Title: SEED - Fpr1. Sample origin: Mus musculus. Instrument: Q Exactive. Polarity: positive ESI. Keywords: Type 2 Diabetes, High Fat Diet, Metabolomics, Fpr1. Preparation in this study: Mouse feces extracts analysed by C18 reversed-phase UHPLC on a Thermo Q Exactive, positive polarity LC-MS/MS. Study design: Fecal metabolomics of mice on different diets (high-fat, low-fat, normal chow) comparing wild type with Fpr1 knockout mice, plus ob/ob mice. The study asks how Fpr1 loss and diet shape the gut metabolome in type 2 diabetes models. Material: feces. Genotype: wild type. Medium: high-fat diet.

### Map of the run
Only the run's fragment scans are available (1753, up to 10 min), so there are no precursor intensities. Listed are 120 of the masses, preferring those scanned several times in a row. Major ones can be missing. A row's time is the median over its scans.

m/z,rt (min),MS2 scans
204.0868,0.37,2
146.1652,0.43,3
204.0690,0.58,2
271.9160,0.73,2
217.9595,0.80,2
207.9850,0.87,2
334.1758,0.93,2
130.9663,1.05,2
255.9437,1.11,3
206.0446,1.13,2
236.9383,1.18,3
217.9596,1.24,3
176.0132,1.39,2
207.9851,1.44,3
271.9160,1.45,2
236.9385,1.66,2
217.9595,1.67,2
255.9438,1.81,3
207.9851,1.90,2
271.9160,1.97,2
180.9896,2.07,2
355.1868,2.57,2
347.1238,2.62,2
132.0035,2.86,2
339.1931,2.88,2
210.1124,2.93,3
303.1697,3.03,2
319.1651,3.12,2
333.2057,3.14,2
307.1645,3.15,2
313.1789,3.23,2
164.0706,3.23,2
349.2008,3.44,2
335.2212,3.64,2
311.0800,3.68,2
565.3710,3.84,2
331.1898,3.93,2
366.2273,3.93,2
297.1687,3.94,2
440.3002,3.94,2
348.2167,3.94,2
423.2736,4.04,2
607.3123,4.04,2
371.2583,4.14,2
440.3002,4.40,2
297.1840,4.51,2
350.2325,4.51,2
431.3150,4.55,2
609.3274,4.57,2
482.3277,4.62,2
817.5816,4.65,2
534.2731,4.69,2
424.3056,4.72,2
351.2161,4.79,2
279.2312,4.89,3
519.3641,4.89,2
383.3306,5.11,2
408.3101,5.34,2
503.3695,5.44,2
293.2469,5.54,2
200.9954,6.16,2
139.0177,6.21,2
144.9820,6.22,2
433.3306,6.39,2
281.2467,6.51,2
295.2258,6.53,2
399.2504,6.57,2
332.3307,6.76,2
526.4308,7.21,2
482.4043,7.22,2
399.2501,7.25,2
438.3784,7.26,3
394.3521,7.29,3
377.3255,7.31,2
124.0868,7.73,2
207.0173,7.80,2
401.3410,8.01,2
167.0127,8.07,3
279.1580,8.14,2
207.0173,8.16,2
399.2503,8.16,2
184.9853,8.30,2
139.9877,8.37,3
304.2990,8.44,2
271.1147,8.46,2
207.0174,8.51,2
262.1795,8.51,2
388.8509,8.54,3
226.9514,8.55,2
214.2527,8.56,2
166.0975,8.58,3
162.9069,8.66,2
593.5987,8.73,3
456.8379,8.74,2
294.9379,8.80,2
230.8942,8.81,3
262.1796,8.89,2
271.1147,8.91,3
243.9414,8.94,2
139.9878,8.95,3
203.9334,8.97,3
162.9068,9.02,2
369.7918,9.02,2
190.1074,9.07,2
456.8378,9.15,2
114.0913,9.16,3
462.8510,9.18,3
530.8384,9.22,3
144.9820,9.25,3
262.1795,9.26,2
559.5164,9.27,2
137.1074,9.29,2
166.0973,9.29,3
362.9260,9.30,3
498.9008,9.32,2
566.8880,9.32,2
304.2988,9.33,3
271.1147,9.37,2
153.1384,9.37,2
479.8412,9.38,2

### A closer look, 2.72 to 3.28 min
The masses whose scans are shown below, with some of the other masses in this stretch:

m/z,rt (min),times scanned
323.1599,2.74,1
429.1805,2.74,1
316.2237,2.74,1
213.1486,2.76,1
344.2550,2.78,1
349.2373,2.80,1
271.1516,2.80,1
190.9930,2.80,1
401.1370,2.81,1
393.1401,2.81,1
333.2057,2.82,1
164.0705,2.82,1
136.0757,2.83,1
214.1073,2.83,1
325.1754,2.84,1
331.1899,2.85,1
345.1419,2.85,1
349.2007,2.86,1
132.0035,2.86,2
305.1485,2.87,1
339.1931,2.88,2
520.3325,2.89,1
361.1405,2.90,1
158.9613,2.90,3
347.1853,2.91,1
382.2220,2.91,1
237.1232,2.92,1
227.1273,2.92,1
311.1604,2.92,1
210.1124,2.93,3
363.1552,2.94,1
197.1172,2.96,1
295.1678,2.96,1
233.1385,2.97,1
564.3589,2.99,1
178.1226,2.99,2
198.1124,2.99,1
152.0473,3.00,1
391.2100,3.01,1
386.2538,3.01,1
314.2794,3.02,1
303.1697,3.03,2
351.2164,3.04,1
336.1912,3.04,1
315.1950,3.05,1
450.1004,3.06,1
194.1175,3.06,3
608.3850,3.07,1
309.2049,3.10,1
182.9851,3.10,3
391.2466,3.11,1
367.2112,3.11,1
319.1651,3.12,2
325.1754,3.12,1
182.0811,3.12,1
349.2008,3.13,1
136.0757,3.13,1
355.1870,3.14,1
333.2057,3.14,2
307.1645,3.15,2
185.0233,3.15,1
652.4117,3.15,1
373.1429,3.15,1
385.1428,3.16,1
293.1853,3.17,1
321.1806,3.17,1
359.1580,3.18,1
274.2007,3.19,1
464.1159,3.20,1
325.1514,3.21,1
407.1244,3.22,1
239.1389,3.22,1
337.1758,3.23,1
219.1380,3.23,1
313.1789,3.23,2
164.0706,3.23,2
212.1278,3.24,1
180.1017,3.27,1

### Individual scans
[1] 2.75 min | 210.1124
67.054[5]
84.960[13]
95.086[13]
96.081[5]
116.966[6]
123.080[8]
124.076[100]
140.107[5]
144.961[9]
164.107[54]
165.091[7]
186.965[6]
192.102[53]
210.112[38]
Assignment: The ion is C11H16NO3+. (p = 1.00)

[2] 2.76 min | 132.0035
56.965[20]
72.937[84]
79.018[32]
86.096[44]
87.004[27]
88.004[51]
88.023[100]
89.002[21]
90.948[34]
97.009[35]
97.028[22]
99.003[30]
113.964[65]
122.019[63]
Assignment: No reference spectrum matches. No formula scored well.

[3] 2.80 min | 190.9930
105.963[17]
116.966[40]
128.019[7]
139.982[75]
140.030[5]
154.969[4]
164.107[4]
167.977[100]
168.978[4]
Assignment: Reads as inorganic or metal-containing ion. (p = 0.80)

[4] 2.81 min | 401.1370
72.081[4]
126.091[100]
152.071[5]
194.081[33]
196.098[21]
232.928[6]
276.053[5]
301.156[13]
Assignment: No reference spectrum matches. Ranked ion formulas (unconfirmed): C17H25N2O7S+, score 0.59; C20H22ClN4O3+, score 0.14. Top candidate: [M+H]+ of C17H24N2O7S. By mass alone: 152.071 C8H10NO2+, 126.091 C7H12NO+.

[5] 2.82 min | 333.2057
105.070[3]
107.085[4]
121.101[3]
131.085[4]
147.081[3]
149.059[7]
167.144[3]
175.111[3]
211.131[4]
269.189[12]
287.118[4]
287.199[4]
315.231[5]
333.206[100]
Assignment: The ion is C20H29O4+. (p = 0.99)

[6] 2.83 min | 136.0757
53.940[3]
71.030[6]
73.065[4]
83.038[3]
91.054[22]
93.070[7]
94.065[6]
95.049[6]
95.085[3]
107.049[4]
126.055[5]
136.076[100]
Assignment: The ion is C8H10NO+. A better scan would help confirm this. (p = 0.98)

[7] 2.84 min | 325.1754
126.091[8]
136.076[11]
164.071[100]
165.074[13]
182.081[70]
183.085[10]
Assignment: Best ion formula, uncertain: C16H25N2O5+. The call may need more than this one scan. (p = 0.72)

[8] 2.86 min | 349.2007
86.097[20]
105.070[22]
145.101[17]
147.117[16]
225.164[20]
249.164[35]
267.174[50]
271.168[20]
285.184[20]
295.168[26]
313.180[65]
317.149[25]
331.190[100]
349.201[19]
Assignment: The ion is best explained as C20H29O5+.

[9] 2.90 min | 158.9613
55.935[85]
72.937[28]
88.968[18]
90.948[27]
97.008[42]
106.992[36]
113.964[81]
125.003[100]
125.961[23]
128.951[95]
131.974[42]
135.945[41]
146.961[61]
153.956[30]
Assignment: Reads as salt cluster ion. (p = 0.80)

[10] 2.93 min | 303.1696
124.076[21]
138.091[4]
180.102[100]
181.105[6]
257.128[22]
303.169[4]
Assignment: Best ion formula, uncertain: C17H23N2O3+. (p = 0.53)

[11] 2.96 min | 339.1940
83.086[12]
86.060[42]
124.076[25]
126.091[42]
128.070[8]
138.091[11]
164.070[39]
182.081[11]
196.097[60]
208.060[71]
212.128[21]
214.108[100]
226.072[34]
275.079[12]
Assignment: Best ion formula, uncertain: C20H28NaO3+. This ion alone may not settle the call. Much of the strong signal is not assigned to this ion.

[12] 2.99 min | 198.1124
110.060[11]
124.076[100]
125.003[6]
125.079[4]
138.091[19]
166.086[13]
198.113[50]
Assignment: C10H16NO3+; most likely C10H15NO3 as [M+H]+. No structure assigned. (p = 0.72)

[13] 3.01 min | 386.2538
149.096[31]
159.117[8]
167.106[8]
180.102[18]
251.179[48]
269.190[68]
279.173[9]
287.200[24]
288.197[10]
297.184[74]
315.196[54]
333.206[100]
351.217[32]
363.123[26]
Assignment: C20H36NO6+; most likely C20H32O6 as [M+NH4]+. No structure assigned. (p = 0.98)

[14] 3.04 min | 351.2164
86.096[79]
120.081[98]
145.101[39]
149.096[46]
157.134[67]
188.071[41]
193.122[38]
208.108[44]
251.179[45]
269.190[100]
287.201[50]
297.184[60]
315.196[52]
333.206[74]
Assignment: Elutes with scan 13, and together they fit one molecule, C20H32O6, as [M+NH4]+ there and [M+H-H2O]+ here. Going by this scan only: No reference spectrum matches. No formula scored well. Precursor loses H2O to 333.206, 2 H2O to 315.196, 3 H2O to 297.184, CH2O2 + H2O to 287.201. By mass alone: 157.134 C8H17N2O+, 149.096 C10H13O+, 145.101 C11H13+, 120.081 C8H10N+, 86.096 C5H12N+.

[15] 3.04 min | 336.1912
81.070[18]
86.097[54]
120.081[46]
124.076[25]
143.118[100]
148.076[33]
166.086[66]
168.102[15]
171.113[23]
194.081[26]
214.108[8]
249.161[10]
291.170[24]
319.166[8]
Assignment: C17H26N3O4+; most likely C17H25N3O4 as [M+H]+. No structure assigned. (p = 0.83).
Candidates for C17H25N3O4 [M+H]+, with the chance of each: Gly-Leu-Phe, CC(C)CC(NC(=O)CN)C(=O)NC(Cc1ccccc1)C(=O)O: 39% | Ala-Val-Phe, CC(N)C(=O)NC(C(=O)NC(Cc1ccccc1)C(=O)O)C(C)C: 11% | Leu-Gly-Phe, CC(C)CC(N)C(=O)NCC(=O)NC(Cc1ccccc1)C(=O)O: 10% | Gly-Ile-Phe, CCC(C)C(NC(=O)CN)C(=O)NC(Cc1ccccc1)C(=O)O: 7% | other: 33%

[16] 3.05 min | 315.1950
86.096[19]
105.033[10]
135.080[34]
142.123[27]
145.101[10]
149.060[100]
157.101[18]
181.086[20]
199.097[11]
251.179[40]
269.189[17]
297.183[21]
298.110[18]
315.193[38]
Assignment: The ion is best explained as C20H27O3+.

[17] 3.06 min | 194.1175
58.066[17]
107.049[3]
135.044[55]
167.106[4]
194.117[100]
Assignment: Tentatively (4-carboxyphenyl)methyl-trimethylazanium, C[N+](C)(C)Cc1ccc(C(=O)O)cc1 (C11H16NO2, [M]+). (p = 0.56).
Candidates for C11H16NO2 [M]+, with the chance of each: (4-carboxyphenyl)methyl-trimethylazanium, C[N+](C)(C)Cc1ccc(C(=O)O)cc1: 56% | (3-carboxyphenyl)methyl-trimethylazanium, C[N+](C)(C)Cc1cccc(C(=O)O)c1: 6% | other: 38%

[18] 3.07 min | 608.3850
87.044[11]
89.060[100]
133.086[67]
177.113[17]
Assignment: [M+NH4]+ of C26H54O14: HO-PEG13-OH, OCCOCCOCCOCCOCCOCCOCCOCCOCCOCCOCCOCCOCCO. (p = 0.97).
Candidates for C26H54O14 [M+NH4]+, with the chance of each: HO-PEG13-OH, OCCOCCOCCOCCOCCOCCOCCOCCOCCOCCOCCOCCOCCO: 97% | other: 3%

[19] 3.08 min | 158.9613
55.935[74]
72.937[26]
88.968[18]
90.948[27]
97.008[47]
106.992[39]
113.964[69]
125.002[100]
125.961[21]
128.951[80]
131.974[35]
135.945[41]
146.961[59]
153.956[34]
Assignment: Reads as salt cluster ion. (p = 0.80)

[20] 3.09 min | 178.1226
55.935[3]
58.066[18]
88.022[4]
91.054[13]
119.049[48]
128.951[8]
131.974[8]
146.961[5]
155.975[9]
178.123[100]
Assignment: The ion is C11H16NO+. (p = 1.00).
Candidates for C11H16NO [M]+, with the chance of each: (2-formylphenyl)methyl-trimethylazanium, C[N+](C)(C)Cc1ccccc1C=O: 28% | trimethyl(phenacyl)azanium, C[N+](C)(C)CC(=O)c1ccccc1: 17% | (3-formylphenyl)methyl-trimethylazanium, C[N+](C)(C)Cc1cccc(C=O)c1: 11% | (4-formylphenyl)methyl-trimethylazanium, C[N+](C)(C)Cc1ccc(C=O)cc1: 7% | other: 37%

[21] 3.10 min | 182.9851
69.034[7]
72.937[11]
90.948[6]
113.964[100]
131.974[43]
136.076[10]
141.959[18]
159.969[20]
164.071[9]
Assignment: Reads as inorganic or metal-containing ion. (p = 0.80)

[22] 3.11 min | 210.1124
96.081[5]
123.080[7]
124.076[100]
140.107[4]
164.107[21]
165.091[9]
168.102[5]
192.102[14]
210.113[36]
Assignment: C11H16NO3+; most likely C11H15NO3 as [M+H]+. No structure assigned. (p = 0.79)

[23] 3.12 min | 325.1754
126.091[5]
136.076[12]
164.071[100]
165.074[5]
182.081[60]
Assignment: The ion is C16H25N2O5+. This ion alone may not settle the call. (p = 0.90)

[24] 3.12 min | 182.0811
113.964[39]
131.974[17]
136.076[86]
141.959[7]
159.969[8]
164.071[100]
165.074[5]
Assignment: C9H12NO3+; most likely C9H11NO3 as [M+H]+. No structure assigned. (p = 0.90)

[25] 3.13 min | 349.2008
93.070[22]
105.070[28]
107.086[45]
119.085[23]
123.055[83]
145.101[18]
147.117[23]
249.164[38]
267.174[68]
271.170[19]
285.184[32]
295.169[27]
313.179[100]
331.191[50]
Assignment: The ion is C20H29O5+. (p = 1.00)

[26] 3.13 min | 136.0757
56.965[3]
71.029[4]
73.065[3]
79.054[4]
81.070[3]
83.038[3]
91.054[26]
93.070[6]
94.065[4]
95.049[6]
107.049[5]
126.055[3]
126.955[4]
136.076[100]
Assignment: The ion is C8H10NO+. (p = 0.99)

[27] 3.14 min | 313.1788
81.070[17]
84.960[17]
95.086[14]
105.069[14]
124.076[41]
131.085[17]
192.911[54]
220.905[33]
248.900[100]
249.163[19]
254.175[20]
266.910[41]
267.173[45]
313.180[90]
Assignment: Best ion formula, uncertain: C20H25O3+. A better scan would help confirm this. Much of the strong signal is not assigned to this ion.

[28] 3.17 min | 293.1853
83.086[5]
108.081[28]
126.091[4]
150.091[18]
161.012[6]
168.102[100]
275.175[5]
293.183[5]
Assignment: The ion is C16H25N2O3+. (p = 0.98)

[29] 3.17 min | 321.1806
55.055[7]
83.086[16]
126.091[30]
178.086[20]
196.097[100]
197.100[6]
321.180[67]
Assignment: Best ion formula, uncertain: C17H25N2O4+. (p = 0.81)

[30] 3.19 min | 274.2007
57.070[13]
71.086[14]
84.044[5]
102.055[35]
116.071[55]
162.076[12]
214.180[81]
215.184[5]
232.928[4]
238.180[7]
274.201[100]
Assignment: C14H28NO4+; most likely C14H27NO4 as [M+H]+. No structure assigned. (p = 0.89)

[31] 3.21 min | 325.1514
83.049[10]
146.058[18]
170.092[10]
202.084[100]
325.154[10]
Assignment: The ion is C17H22N2NaO3+. This ion alone may not settle the call. (p = 0.95)

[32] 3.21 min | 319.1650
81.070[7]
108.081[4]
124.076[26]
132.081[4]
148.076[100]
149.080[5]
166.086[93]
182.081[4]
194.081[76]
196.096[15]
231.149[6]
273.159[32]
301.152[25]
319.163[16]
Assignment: Comes out with scan 15, and the two masses fit one molecule, C17H25N3O4, as [M+H]+ there and [M+H-NH3]+ here. That would make the ion C17H23N2O4+.

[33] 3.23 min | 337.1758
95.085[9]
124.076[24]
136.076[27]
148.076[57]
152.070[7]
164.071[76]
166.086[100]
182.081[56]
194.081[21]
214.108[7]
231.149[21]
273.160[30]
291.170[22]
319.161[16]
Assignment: C17H25N2O5+; most likely C17H24N2O5 as [M+H]+. No structure assigned. (p = 0.79)

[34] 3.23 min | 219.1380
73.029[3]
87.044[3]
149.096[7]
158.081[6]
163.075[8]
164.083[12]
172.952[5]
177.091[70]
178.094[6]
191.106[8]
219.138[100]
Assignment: The ion is C14H19O2+. (p = 0.99).
Candidates for C14H18O2 [M+H]+, with the chance of each: 2,2,7,7-tetramethyl-3,6-dihydrofuro[3,2-g][1]benzofuran, CC1(C)Cc2ccc3c(c2O1)OC(C)(C)C3: 23% | 2,2-dimethyl-7-(2-methylprop-2-enoxy)-3H-1-benzofuran, C=C(C)COc1cccc2c1OC(C)(C)C2: 17% | other: 60%

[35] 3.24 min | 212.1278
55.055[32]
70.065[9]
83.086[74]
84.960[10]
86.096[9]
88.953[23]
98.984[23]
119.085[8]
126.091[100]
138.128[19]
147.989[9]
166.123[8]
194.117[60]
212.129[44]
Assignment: The ion is C11H18NO3+. (p = 1.00)

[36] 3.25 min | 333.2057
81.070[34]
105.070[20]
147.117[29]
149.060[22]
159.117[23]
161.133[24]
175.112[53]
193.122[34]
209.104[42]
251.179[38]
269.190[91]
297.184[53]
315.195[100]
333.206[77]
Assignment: The ion is C20H29O4+. (p = 1.00)

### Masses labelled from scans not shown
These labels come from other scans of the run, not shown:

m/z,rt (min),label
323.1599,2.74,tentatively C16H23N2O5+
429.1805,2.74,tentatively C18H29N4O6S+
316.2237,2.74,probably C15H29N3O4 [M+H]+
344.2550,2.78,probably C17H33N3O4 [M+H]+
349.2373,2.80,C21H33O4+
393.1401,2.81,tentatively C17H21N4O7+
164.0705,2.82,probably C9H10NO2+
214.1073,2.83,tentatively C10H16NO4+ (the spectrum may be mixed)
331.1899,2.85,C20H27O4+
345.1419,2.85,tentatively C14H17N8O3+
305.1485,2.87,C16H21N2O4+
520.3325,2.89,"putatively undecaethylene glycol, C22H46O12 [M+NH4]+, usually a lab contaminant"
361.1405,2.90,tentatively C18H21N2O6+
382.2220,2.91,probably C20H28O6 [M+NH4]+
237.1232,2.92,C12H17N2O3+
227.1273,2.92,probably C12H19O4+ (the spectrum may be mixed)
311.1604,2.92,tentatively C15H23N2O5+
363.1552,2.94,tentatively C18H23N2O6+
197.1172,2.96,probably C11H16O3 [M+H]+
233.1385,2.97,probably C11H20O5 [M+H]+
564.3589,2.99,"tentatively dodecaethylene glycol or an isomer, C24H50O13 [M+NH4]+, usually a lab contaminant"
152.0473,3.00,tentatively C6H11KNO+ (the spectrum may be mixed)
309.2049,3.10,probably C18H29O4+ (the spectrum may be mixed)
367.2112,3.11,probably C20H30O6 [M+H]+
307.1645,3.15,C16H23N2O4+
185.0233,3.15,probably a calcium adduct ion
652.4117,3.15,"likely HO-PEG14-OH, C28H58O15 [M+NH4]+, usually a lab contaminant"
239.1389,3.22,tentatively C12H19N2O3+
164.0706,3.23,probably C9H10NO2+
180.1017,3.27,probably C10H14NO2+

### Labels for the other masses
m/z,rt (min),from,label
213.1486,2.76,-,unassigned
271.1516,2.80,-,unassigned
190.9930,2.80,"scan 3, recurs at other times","probably an inorganic or metal-containing ion (perhaps background, or a peak's tail)"
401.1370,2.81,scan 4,unassigned
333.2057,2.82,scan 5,C20H29O4+
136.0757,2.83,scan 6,probably C8H10NO+
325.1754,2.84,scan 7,tentatively C16H25N2O5+
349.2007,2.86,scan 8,C20H29O5+
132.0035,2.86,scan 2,unassigned
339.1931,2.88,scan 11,tentatively C20H28NaO3+ (the spectrum may be mixed)
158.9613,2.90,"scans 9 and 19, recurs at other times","probably a salt cluster ion (perhaps background, or a peak's tail)"
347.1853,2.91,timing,probably [M+H-H2O]+ of the molecule that gives 382.2220 (C20H28O6)
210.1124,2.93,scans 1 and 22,probably C11H15NO3 [M+H]+
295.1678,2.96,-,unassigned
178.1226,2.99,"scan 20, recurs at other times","C11H16NO+ (perhaps background, or a peak's tail)"
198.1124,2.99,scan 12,probably C10H15NO3 [M+H]+
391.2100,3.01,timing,probably [M+Na]+ of the molecule that gives 386.2538 (C20H32O6)
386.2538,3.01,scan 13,probably C20H32O6 [M+NH4]+
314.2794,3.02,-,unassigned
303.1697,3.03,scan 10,tentatively C17H23N2O3+
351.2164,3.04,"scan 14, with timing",probably [M+H-H2O]+ of the molecule that gives 386.2538 (C20H32O6)
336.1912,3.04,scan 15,probably C17H25N3O4 [M+H]+
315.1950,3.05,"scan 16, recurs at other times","C20H27O3+ (perhaps background, or a peak's tail)"
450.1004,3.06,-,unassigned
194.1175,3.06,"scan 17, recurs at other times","tentatively (4-carboxyphenyl)methyl-trimethylazanium, C11H16NO2 [M]+, usually a lab contaminant (perhaps background, or a peak's tail)"
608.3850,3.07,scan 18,"HO-PEG13-OH, C26H54O14 [M+NH4]+, usually a lab contaminant"
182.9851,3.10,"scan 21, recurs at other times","probably an inorganic or metal-containing ion (perhaps background, or a peak's tail)"
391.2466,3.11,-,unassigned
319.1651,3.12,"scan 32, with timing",probably [M+H-NH3]+ of the molecule that gives 336.1912 (C17H25N3O4)
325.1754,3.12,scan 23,probably C16H25N2O5+
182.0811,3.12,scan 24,probably C9H11NO3 [M+H]+
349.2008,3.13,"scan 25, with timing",probably [M+H-H2O]+ of the molecule that gives 367.2112 (C20H30O6)
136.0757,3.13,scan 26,C8H10NO+
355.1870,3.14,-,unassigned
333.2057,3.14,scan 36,C20H29O4+
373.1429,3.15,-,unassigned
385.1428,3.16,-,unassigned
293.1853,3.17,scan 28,C16H25N2O3+
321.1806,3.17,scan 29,tentatively C17H25N2O4+
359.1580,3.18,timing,probably [M+Na]+ of the molecule that gives 337.1758 (C17H24N2O5)
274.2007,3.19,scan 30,probably C14H27NO4 [M+H]+
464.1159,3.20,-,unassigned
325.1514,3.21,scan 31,probably C17H22N2NaO3+
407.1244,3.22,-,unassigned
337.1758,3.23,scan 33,probably C17H24N2O5 [M+H]+
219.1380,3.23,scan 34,C14H19O2+
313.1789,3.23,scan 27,tentatively C20H25O3+ (the spectrum may be mixed)
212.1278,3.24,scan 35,C11H18NO3+

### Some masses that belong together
- At 2.91 min, 2 masses probably come from one molecule, C20H28O6: 382.2220 [M+NH4]+ and 347.1853 [M+H-H2O]+.
- At 3.01 min, 3 masses probably come from one molecule, C20H32O6: 386.2538 [M+NH4]+, 391.2100 [M+Na]+ and 351.2164 [M+H-H2O]+.
- At 3.04 min, 2 masses probably come from one molecule, C17H25N3O4: 336.1912 [M+H]+ and 319.1651 [M+H-NH3]+.
- At 3.11 min, 2 masses probably come from one molecule, C20H30O6: 367.2112 [M+H]+ and 349.2008 [M+H-H2O]+.
- At 3.23 min, 2 masses probably come from one molecule, C17H24N2O5: 337.1758 [M+H]+ and 359.1580 [M+Na]+.